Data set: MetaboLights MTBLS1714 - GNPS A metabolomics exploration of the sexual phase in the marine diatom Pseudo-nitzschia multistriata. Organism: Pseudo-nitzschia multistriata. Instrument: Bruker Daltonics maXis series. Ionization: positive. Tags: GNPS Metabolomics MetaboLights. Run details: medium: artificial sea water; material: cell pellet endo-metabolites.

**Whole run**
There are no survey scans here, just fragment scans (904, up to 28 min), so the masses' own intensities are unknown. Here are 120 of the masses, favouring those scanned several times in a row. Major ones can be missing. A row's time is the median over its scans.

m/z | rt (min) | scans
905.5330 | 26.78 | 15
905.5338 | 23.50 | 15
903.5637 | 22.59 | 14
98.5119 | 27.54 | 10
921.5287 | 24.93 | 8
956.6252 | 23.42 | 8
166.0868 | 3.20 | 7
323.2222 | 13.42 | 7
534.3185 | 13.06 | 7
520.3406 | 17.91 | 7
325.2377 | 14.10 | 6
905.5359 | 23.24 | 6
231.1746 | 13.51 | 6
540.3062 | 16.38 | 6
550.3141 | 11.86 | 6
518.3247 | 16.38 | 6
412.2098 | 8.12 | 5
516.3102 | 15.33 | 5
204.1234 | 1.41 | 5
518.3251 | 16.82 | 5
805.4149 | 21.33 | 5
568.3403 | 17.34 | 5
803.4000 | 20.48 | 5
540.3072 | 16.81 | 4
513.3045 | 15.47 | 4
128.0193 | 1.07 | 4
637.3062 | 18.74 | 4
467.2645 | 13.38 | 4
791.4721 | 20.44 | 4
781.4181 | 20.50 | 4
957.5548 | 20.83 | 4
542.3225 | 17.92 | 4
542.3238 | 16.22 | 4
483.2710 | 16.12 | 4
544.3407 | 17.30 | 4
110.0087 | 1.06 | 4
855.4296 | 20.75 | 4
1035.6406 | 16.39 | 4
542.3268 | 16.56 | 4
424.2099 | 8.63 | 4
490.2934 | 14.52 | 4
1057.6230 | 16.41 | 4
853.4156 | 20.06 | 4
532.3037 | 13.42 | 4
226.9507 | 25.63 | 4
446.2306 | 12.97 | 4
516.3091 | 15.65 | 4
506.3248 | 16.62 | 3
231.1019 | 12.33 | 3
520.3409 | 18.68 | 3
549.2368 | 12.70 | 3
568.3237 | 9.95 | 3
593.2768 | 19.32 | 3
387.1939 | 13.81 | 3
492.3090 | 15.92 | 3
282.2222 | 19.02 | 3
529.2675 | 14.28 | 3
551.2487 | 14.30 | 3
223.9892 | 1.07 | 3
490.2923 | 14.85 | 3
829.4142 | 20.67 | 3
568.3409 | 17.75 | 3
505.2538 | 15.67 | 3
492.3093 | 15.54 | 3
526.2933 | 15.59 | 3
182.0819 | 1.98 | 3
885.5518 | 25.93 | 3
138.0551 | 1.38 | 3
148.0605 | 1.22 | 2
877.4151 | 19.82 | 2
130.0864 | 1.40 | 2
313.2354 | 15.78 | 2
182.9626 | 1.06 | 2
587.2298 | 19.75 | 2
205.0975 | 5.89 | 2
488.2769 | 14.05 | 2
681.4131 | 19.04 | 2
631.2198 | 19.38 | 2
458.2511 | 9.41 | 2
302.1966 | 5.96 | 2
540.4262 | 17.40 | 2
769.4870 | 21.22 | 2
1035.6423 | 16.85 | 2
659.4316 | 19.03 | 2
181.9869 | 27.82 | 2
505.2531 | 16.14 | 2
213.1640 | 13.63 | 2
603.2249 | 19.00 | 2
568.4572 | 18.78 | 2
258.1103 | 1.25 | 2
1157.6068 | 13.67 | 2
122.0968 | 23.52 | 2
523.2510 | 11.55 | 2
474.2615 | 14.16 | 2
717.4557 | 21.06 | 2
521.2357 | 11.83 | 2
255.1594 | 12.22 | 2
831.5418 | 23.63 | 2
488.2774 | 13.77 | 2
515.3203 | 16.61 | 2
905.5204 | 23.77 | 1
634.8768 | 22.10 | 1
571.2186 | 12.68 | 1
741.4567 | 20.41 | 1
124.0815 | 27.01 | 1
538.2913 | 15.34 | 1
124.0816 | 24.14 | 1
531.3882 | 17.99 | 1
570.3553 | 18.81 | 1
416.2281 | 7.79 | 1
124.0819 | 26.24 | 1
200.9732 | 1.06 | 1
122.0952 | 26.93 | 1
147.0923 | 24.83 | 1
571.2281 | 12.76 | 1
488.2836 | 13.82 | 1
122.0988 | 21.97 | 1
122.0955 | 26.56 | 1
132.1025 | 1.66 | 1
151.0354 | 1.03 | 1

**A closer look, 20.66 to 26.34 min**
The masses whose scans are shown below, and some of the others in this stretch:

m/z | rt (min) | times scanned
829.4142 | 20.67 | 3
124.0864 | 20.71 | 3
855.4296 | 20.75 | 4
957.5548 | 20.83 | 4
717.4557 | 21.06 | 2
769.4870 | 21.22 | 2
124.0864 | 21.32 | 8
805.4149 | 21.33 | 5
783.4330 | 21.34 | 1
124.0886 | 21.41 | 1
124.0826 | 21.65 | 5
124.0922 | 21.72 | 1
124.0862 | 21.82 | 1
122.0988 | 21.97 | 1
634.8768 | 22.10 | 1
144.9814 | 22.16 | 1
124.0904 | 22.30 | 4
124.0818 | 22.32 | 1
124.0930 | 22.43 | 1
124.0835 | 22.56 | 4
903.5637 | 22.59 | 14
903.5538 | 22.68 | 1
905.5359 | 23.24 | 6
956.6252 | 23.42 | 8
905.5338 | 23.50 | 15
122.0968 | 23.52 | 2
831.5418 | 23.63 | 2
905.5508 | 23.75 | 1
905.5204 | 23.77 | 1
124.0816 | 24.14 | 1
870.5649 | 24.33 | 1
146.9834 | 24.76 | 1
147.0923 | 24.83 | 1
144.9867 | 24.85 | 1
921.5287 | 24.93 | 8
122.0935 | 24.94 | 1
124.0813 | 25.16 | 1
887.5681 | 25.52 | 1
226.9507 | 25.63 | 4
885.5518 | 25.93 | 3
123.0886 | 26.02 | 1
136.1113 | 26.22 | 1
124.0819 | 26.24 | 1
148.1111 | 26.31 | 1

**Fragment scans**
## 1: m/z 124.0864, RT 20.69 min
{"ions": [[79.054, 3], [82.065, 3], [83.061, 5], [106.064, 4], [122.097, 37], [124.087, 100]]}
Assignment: Likely formula C6H9N3 ([M+H]+, ion C6H10N3+).

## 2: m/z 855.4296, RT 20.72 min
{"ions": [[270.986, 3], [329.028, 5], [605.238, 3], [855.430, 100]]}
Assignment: Tentative composition C48H64NaO12+. This scan alone may not settle the call.
Fragment ions:
329.028 C14H10NaO8+
855.430 C48H64NaO12+ precursor

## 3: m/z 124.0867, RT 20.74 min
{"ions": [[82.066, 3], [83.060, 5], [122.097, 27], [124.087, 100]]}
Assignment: Likely formula C6H9N3 ([M+H]+, ion C6H10N3+).

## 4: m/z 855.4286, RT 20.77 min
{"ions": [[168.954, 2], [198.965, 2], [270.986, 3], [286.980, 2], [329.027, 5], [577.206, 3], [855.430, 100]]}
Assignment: Tentative composition C48H64NaO12+. This scan alone may not settle the call.
Fragment ions:
329.027 C14H10NaO8+
855.430 C48H64NaO12+ precursor

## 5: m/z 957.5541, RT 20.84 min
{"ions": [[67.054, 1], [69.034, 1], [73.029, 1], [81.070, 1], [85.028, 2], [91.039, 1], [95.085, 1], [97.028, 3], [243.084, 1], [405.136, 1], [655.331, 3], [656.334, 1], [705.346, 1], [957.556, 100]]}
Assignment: By mass alone: 95.085 C7H11+, 91.039 C3H7O3+, 85.028 C4H5O2+, 81.070 C6H9+, 73.029 C3H5O2+, 69.034 C4H5O+, 67.054 C5H7+. Formula: undetermined. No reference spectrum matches.

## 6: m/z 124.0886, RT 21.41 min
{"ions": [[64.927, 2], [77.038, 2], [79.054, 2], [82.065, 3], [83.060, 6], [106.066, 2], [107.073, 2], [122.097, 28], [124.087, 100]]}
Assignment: By mass alone: 83.060 C4H7N2+, 82.065 C5H8N+, 79.054 C6H7+, 77.038 C6H5+. Formula: undetermined. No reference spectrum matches.

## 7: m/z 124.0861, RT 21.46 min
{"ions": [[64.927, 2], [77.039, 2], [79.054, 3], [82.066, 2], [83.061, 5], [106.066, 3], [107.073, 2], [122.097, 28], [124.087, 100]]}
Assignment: By mass alone: 83.061 C4H7N2+, 82.066 C5H8N+, 79.054 C6H7+, 77.039 C6H5+. Formula: undetermined. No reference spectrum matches.

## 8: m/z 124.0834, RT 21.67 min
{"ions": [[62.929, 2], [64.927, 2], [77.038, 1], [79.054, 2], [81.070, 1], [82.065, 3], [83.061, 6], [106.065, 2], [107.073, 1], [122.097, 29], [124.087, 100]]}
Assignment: Formula: undetermined. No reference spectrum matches.

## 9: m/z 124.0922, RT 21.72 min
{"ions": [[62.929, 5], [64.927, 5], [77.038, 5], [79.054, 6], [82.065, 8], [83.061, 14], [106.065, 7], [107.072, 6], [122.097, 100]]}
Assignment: Formula: undetermined. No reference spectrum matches.

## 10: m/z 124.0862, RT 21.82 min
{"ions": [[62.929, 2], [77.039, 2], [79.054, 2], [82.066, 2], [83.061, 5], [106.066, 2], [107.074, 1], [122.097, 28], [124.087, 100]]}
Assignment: By mass alone: 83.061 C4H7N2+, 82.066 C5H8N+, 79.054 C6H7+, 77.039 C6H5+. Formula: undetermined. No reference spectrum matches.

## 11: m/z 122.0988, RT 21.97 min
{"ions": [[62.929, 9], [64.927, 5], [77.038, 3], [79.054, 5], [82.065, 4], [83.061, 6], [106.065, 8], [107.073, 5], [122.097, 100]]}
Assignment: Likely formula C8H11N ([M+H]+, ion C8H12N+). Class: Benzene and substituted derivatives.
Ranked candidates for C8H11N [M+H]+:
2,5-Xylidine, Cc1ccc(C)c(N)c1 (11%)
3,5-Xylidine, Cc1cc(C)cc(N)c1 (11%)
N,N-Dimethylaniline, CN(C)c1ccccc1 (9%)
2,3-Xylidine, Cc1cccc(N)c1C (9%)
2,4-Dimethylaniline, Cc1ccc(N)c(C)c1 (8%)
not listed (52%)
Fragment ions:
77.038 C6H5+
79.054 C6H7+
82.065 C5H8N+
106.065 C7H8N+
107.073 C7H9N+•
122.097 C8H12N+ precursor

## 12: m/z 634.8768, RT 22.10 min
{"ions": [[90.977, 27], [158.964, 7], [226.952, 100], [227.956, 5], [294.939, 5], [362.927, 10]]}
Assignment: Reads as salt cluster ion.

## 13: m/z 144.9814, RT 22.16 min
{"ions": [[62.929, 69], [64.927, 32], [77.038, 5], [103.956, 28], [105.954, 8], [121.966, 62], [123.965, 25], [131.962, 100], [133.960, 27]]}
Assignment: Reads as inorganic or metal-containing ion.

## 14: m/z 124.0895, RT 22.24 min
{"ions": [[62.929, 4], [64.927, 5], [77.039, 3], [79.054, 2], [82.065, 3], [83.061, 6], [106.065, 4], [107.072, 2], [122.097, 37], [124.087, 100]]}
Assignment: By mass alone: 79.054 C6H7+. Formula: undetermined. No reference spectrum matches.

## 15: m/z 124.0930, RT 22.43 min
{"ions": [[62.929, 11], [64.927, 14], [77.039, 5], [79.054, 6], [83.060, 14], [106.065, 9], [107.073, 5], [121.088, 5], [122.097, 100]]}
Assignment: Formula: undetermined. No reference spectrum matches.

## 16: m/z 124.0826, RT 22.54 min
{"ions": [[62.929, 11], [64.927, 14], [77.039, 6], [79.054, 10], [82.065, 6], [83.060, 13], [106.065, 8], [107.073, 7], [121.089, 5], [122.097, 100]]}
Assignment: Formula: undetermined. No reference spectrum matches.

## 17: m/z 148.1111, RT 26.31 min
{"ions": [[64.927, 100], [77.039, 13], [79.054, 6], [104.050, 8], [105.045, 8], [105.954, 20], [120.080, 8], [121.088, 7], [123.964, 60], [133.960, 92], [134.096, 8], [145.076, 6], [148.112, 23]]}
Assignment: By mass alone: 134.096 C9H12N+, 120.080 C8H10N+, 104.050 C7H6N+, 79.054 C6H7+, 77.039 C6H5+. Formula: undetermined. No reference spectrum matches.

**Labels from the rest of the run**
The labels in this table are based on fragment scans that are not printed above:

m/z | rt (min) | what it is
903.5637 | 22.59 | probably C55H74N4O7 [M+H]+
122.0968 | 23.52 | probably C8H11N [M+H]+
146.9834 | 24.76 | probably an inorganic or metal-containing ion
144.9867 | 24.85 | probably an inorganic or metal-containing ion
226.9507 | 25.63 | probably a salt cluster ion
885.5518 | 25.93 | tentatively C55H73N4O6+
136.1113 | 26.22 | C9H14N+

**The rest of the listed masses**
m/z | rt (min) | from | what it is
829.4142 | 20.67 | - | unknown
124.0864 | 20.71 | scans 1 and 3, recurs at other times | probably C6H9N3 [M+H]+ (perhaps background, or a peak's tail)
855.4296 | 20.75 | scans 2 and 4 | tentatively C48H64NaO12+
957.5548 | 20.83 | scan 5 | unknown
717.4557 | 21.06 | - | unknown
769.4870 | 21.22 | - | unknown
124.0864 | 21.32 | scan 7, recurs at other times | unknown (perhaps background, or a peak's tail)
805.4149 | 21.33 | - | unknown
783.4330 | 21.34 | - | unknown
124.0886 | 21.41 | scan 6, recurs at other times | unknown (perhaps background, or a peak's tail)
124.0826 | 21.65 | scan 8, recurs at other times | unknown (perhaps background, or a peak's tail)
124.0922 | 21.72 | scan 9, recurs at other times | unknown (perhaps background, or a peak's tail)
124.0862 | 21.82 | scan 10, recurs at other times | unknown (perhaps background, or a peak's tail)
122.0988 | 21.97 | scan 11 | probably C8H11N [M+H]+
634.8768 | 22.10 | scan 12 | probably a salt cluster ion
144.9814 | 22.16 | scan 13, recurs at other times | probably an inorganic or metal-containing ion (perhaps background, or a peak's tail)
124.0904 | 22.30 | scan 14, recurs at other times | unknown (perhaps background, or a peak's tail)
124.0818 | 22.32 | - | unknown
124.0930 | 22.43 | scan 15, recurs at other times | unknown (perhaps background, or a peak's tail)
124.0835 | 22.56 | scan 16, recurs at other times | unknown (perhaps background, or a peak's tail)
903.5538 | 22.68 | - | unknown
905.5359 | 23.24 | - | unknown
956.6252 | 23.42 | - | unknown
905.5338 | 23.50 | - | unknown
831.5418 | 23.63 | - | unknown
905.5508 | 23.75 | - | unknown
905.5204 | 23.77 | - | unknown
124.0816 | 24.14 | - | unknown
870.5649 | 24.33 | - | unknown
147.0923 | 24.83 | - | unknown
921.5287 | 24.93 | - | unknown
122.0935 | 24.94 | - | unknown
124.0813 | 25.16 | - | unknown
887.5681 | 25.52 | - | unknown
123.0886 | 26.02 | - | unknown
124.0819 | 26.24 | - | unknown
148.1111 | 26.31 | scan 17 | unknown